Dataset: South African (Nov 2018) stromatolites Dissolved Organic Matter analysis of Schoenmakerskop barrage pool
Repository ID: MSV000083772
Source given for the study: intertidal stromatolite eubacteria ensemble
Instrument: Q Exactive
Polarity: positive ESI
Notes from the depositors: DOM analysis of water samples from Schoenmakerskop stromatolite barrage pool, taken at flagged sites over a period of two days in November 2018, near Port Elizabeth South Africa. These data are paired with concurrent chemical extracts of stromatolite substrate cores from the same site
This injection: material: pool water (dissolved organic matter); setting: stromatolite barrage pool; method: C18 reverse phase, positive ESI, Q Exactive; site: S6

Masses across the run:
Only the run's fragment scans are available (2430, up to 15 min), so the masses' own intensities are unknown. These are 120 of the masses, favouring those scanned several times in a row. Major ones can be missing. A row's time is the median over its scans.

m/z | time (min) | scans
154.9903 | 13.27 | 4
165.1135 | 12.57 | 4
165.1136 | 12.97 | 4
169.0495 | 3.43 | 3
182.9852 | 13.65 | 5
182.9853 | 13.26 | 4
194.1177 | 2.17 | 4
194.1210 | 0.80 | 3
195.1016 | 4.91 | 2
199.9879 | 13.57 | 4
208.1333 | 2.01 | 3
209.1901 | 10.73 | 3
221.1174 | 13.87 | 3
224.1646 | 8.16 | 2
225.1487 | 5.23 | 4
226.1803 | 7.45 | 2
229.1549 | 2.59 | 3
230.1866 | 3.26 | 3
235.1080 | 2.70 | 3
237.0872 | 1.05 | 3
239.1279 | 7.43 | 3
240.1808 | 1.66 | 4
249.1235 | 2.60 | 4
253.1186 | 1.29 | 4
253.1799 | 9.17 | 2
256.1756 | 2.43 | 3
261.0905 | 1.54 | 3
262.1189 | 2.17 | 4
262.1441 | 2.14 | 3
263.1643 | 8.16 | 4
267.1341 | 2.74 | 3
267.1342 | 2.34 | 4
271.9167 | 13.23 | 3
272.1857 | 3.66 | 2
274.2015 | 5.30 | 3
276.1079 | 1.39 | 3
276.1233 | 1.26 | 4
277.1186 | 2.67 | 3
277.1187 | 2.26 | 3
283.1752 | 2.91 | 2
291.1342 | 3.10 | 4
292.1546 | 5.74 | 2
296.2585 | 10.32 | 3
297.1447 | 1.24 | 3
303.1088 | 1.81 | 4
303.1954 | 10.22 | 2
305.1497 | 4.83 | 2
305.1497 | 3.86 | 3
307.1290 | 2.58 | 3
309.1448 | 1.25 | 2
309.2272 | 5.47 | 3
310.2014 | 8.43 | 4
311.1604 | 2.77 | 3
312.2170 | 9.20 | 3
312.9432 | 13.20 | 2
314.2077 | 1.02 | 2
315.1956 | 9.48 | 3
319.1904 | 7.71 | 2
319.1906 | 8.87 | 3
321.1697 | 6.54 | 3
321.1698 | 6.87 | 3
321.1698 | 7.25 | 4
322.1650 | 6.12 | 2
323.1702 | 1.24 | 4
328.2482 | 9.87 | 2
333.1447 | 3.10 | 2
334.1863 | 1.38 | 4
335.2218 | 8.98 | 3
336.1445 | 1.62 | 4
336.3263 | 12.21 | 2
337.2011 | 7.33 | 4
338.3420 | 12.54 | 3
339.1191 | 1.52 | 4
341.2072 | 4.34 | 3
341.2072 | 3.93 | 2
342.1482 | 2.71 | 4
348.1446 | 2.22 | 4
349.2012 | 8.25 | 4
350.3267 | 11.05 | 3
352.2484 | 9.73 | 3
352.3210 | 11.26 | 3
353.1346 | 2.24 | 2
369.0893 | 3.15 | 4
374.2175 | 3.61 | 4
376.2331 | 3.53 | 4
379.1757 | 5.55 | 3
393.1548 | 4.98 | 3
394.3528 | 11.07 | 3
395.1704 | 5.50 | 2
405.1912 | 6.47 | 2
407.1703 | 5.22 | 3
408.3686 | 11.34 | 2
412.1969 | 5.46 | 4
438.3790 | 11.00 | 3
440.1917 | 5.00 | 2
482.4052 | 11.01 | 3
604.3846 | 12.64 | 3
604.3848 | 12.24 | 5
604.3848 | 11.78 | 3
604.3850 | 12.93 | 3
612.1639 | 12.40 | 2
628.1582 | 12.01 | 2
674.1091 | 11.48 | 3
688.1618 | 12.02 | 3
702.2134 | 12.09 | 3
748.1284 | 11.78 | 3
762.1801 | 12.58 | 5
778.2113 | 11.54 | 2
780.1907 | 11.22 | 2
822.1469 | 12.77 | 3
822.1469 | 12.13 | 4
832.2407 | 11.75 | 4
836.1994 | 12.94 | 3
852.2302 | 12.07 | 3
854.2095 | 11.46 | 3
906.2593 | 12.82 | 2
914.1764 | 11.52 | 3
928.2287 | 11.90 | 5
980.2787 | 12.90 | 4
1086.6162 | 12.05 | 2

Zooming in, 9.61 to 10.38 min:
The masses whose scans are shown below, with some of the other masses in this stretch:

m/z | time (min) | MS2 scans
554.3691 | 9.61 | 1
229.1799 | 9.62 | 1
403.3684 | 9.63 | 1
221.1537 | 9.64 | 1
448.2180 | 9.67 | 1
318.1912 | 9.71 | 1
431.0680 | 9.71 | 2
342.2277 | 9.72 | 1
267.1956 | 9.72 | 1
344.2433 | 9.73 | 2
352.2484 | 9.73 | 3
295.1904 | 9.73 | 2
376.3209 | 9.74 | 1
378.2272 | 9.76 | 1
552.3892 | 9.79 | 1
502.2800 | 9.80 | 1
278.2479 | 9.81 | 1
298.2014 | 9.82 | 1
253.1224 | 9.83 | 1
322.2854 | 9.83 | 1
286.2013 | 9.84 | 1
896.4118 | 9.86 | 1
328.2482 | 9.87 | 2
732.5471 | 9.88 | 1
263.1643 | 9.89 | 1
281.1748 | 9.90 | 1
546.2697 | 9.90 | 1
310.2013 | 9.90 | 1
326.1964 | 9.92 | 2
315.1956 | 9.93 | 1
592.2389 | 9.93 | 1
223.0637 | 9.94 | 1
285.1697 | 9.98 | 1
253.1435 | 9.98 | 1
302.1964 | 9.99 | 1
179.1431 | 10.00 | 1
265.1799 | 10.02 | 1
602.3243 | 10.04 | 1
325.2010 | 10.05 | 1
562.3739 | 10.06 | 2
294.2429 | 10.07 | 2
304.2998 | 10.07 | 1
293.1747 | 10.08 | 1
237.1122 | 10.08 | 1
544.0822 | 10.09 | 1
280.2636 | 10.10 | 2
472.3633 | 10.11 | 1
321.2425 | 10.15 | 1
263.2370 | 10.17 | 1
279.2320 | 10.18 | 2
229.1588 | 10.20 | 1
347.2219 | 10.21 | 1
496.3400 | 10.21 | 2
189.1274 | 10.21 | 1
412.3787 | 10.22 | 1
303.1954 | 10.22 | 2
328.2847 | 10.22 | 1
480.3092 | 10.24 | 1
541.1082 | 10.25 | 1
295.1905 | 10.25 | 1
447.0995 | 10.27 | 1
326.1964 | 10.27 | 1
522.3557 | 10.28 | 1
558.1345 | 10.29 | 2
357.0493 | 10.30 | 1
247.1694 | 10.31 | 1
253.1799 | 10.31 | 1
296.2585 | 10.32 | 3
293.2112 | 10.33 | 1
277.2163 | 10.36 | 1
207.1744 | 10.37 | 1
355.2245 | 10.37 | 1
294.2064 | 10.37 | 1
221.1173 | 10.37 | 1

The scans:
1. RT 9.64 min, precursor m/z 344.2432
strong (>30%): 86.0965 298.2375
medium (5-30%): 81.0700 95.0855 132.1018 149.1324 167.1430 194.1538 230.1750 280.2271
Likely formula C18H33NO5 ([M+H]+, ion C18H34NO5+). Class: Carboxylic acids and derivatives.

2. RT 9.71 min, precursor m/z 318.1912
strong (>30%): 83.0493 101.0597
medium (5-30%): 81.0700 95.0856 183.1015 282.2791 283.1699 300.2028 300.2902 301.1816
Peaks explained: 101.0597 C5H9O2+, 83.0493 C5H7O+. Likely formula C15H24O6 ([M+NH4]+, ion C15H28NO6+).

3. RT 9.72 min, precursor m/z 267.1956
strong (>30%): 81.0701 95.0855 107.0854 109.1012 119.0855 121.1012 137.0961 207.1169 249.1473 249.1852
Composition C16H27O3+; not identified further.

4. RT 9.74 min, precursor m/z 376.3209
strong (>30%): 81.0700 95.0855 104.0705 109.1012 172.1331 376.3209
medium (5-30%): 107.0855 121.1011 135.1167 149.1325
Assigned product ions: 172.1331 C9H18NO2+, 104.0705 C4H10NO2+. Likely formula C24H41NO2 ([M+H]+, ion C24H42NO2+).

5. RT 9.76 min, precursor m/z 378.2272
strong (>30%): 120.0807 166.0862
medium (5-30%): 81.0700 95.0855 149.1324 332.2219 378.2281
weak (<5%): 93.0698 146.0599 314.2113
Likely formula C21H31NO5 ([M+H]+, ion C21H32NO5+). Class: Carboxylic acids and derivatives.

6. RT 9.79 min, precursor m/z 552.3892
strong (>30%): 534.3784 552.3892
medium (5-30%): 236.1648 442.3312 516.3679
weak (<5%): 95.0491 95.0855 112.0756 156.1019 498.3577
Composition C31H54NO7+; not identified further.

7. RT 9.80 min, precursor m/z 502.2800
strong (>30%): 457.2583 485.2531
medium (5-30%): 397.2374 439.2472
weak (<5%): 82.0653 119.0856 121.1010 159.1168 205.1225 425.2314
Assigned ions: 485.2531 C28H37O7+, 457.2583 C27H37O6+, 439.2472 C27H35O5+, 425.2314 C26H33O5+, 397.2374 C25H33O4+, 159.1168 C12H15+. Likely formula C28H36O7 ([M+NH4]+, ion C28H40NO7+).

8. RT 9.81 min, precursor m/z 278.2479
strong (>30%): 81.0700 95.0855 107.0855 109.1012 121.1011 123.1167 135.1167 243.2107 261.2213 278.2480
Assigned ions: 261.2213 C18H29O+, 243.2107 C18H27+, 135.1167 C10H15+, 109.1012 C8H13+, 95.0855 C7H11+, 81.0700 C6H9+. Composition C18H32NO+; not identified further.

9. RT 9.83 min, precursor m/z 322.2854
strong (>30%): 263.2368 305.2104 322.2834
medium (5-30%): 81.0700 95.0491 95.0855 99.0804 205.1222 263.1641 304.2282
Composition C19H36N3O+; not identified further. A better scan would help confirm this.

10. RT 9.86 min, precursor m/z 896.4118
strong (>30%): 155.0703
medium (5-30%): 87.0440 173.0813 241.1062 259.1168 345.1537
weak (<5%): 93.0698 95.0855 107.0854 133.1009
[M+NH4]+ of C40H62O21; best candidate, uncertain: CC(O)CC(=O)OC(C)CC(=O)OC(C)CC(=O)OC(C)CC(=O)OC(C)CC(=O)OC(C)CC(=O)OC(C)CC(=O)OC(C)CC(=O)OC(C)CC(=O)OC(C)CC(=O)O.
Structure candidates for C40H62O21 [M+NH4]+, most likely first: 0.56 CC(O)CC(=O)OC(C)CC(=O)OC(C)CC(=O)OC(C)CC(=O)OC(C)CC(=O)OC(C)CC(=O)OC(C)CC(=O)OC(C)CC(=O)OC(C)CC(=O)OC(C)CC(=O)O | 0.44 not listed

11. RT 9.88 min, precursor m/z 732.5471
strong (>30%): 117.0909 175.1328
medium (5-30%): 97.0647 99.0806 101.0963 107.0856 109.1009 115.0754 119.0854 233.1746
[M+NH4]+ of C36H74O13; best candidate, uncertain: PPG (12), CC(O)COC(C)COC(C)COC(C)COC(C)COC(C)COC(C)COC(C)COC(C)COC(C)COC(C)COC(C)CO. Class: Organooxygen compounds.
Structure candidates for C36H74O13 [M+NH4]+, most likely first: 0.66 PPG (12), CC(O)COC(C)COC(C)COC(C)COC(C)COC(C)COC(C)COC(C)COC(C)COC(C)COC(C)COC(C)CO | 0.05 OCCCOCCCOCCCOCCCOCCCOCCCOCCCOCCCOCCCOCCCOCCCOCCCO | 0.29 not listed

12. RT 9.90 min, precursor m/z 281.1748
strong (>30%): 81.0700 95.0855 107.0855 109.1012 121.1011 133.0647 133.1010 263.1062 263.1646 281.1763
Precursor loses H2O to 263.1646. Likely formula C16H24O4 ([M+H]+, ion C16H25O4+).
Structure candidates for C16H24O4 [M+H]+, most likely first: 0.04 5-Acetoxy-tetradeca-2E,4E,6E-trienoic acid, CCCCCCCC=CC(=CC=CC(=O)O)OC(C)=O | 0.04 7-Acetoxy-2E,4E,6E-tetradecatrienoic acid, CCCCCCCC(=CC=CC=CC(=O)O)OC(C)=O | 0.04 Acrostalic acid, C=C1CCC2C(C)(C(=O)O)CCCC2(C)C1CC(=O)O | 0.88 not listed

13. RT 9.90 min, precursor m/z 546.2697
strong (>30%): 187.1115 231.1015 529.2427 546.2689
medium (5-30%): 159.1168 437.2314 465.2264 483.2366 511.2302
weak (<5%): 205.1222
Precursor loses NH3 to 529.2427. Likely formula C29H36O9 ([M+NH4]+, ion C29H40NO9+).

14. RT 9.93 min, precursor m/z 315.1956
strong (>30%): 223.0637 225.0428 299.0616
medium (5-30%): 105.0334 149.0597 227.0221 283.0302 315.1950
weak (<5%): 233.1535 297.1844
Composition C20H27O3+; not identified further. A better scan would help confirm this. Much of the strong signal is not assigned to this ion.

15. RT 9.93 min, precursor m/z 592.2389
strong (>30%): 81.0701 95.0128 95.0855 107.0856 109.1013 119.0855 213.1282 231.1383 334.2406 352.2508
Composition C29H38NO12+; not identified further. Class: Prenol lipids. A better scan would help confirm this.

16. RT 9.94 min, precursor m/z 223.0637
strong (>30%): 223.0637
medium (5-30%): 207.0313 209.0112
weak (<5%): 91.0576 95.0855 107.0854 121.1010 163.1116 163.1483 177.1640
Small ions: 107.0854 C8H11+, 95.0855 C7H11+.

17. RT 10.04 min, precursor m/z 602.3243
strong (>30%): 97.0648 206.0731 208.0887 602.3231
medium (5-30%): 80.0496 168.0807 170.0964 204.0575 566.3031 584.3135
Precursor loses H2O to 584.3135, 2 H2O to 566.3031. Small ions: 170.0964 C12H12N+, 97.0648 C6H9O+, 80.0496 C5H6N+. Formula candidates: C33H49NO7P+ 0.86.

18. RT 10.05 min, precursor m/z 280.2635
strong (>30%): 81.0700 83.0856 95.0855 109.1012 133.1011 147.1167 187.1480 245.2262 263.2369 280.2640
Precursor loses NH3 to 263.2369, H2O + NH3 to 245.2262. Fragments: 263.2369 C18H31O+, 109.1012 C8H13+, 95.0855 C7H11+, 81.0700 C6H9+. Probably FA 18:2 amide, C18H33NO, as [M+H]+.

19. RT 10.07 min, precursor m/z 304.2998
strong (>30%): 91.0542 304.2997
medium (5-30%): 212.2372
Benzododecinium, CCCCCCCCCCCC[N+](C)(C)Cc1ccccc1 or a close isomer (C21H38N, [M]+). Class: Benzene and substituted derivatives.

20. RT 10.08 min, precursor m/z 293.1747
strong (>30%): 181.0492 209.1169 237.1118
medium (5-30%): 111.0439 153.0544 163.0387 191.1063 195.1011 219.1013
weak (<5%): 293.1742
Precursor loses C4H8 to 237.1118. Likely formula C17H24O4 ([M+H]+, ion C17H25O4+).

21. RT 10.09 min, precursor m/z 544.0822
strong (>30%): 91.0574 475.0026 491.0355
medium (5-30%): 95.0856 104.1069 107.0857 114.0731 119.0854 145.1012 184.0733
Small ions: 145.1012 C11H13+, 119.0854 C9H11+, 107.0857 C8H11+, 104.1069 C5H14NO+, 95.0856 C7H11+.

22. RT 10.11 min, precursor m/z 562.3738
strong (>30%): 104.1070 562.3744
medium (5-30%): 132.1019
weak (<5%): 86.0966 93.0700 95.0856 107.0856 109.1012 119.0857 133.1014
[M+H]+ of C32H51NO7; a weak lead is LDGCC 22:6, CCC=CCC=CCC=CCC=CCC=CCC=CCCC(=O)OCC(O)COC(OCC[N+](C)(C)C)C(=O)[O-] or something close to it.

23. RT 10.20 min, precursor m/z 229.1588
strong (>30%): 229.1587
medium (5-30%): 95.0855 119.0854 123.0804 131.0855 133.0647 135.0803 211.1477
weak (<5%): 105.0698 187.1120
Composition C16H21O+; not identified further.

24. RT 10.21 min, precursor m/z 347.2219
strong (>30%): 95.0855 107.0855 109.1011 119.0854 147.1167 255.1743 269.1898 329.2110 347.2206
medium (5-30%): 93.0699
Composition C21H31O4+; not identified further.

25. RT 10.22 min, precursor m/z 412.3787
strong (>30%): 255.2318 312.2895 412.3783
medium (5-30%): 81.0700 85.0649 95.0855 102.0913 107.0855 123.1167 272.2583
Likely formula C25H49NO3 ([M+H]+, ion C25H50NO3+).
Structure candidates for C25H49NO3 [M+H]+, most likely first: 0.18 CCCCCCCCCCCCCC(=O)OCCN1C(C)(C)CC(O)CC1(C)C (in silico) | 0.82 not listed

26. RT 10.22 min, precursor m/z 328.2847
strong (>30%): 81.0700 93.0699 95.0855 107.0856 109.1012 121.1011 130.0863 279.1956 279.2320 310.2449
Composition C19H38NO3+; not identified further.

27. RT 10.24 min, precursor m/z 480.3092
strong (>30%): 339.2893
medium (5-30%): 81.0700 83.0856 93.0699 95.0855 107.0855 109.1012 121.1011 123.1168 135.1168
Level 3: LPE 18:1 | C23H46NO7P | [M+H]+. The chain is known only by its carbons and double bonds.

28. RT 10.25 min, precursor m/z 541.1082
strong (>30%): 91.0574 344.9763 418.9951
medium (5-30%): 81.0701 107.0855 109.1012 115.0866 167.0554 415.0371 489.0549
Small ions: 115.0866 C5H11N2O+, 109.1012 C8H13+, 107.0855 C8H11+, 81.0701 C6H9+.

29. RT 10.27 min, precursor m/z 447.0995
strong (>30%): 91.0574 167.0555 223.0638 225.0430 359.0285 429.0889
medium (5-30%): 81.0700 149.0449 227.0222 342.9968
Likely siloxane background ion.

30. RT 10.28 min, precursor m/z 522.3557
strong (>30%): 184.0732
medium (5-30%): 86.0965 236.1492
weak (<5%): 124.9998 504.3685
Composition C26H53NO7P+; not identified further.

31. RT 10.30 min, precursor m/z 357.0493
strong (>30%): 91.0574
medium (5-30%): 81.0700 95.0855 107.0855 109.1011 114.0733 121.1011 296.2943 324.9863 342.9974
Small ions: 109.1011 C8H13+, 107.0855 C8H11+, 95.0855 C7H11+, 81.0700 C6H9+.

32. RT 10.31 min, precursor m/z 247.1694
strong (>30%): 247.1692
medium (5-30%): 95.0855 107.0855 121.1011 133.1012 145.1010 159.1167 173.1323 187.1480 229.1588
Fragments: 229.1588 C16H21O+, 159.1167 C12H15+, 145.1010 C11H13+. Composition C16H23O2+; not identified further.

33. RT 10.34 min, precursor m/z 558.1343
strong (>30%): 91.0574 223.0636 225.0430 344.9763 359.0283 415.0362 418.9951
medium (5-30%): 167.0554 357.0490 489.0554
Likely siloxane background ion. A better scan would help confirm this.

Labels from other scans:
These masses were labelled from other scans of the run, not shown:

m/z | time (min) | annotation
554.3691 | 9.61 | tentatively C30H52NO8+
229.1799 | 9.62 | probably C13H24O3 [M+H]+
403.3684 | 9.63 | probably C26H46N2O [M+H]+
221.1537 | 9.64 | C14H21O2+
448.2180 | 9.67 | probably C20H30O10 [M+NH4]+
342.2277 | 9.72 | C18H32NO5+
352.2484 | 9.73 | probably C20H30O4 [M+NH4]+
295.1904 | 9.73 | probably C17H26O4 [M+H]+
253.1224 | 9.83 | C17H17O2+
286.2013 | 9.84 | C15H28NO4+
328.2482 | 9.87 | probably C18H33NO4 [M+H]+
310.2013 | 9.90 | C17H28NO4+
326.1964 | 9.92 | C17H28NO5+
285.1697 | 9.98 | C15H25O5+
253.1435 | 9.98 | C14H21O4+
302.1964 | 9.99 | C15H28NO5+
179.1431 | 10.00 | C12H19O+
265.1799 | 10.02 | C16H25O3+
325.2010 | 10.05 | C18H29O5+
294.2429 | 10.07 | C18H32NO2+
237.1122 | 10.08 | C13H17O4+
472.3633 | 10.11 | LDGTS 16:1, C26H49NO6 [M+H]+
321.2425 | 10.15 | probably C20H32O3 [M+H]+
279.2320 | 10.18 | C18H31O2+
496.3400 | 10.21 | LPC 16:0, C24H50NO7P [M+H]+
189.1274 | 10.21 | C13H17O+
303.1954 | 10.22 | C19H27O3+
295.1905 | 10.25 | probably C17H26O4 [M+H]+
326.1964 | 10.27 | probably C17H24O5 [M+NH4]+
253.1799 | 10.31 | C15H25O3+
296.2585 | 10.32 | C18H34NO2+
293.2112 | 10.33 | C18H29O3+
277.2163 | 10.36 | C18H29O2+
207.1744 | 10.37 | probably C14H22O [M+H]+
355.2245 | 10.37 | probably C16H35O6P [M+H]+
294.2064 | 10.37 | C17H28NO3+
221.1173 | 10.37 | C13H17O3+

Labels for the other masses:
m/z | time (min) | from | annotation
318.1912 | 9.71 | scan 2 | probably C15H24O6 [M+NH4]+
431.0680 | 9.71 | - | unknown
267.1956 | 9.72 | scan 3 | C16H27O3+
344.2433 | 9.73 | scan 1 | probably C18H33NO5 [M+H]+
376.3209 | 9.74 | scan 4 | probably C24H41NO2 [M+H]+
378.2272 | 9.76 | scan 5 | probably C21H31NO5 [M+H]+
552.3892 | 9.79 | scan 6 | C31H54NO7+
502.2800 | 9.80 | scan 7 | probably C28H36O7 [M+NH4]+
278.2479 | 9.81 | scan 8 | C18H32NO+
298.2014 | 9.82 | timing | probably [M+NH4]+ of the molecule that gives 281.1748 (C16H24O4)
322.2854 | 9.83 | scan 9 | probably C19H36N3O+
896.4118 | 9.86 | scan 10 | tentatively CC(O)CC(=O)OC(C)CC(=O)OC(C)CC(=O)OC(C)CC(=O)OC(C)CC(=O)OC(C)CC(=O)OC(C)CC(=O)OC(C)CC(=O)OC(C)CC(=O)OC(C)CC(=O)O, C40H62O21 [M+NH4]+
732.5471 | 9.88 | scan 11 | tentatively PPG (12), C36H74O13 [M+NH4]+, usually a lab contaminant
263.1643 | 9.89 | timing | probably [M+H-H2O]+ of the molecule that gives 281.1748 (C16H24O4)
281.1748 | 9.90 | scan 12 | probably C16H24O4 [M+H]+
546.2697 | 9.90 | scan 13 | probably C29H36O9 [M+NH4]+
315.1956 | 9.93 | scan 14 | probably C20H27O3+ (the spectrum may be mixed)
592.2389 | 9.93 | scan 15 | probably C29H38NO12+
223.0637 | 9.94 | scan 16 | unknown
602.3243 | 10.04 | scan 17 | unknown
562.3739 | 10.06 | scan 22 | tentatively LDGCC 22:6 or an isomer, C32H51NO7 [M+H]+
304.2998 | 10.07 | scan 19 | Benzododecinium or an isomer, C21H38N [M]+, usually a lab contaminant
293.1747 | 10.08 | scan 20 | probably C17H24O4 [M+H]+
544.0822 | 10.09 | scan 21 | unknown
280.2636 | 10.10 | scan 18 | likely FA 18:2 amide, C18H33NO [M+H]+
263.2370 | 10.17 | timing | probably [M+H-NH3]+ of the molecule that gives 280.2636 (likely FA 18:2 amide)
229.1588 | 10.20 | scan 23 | C16H21O+
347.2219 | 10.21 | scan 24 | C21H31O4+
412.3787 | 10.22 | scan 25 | probably C25H49NO3 [M+H]+
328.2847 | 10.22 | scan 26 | C19H38NO3+
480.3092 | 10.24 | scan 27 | LPE 18:1, C23H46NO7P [M+H]+
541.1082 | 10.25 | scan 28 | unknown
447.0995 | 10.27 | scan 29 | probably a siloxane background ion
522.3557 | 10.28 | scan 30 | C26H53NO7P+
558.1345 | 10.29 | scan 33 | probably a siloxane background ion
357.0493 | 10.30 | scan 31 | unknown
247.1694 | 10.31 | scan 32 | C16H23O2+

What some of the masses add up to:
- At 9.90 min, 3 masses probably come from one molecule, C16H24O4: 281.1748 [M+H]+, 298.2014 [M+NH4]+ and 263.1643 [M+H-H2O]+.
- At 10.10 min, 2 masses probably come from one molecule, likely FA 18:2 amide (C18H33NO): 280.2636 [M+H]+ and 263.2370 [M+H-NH3]+.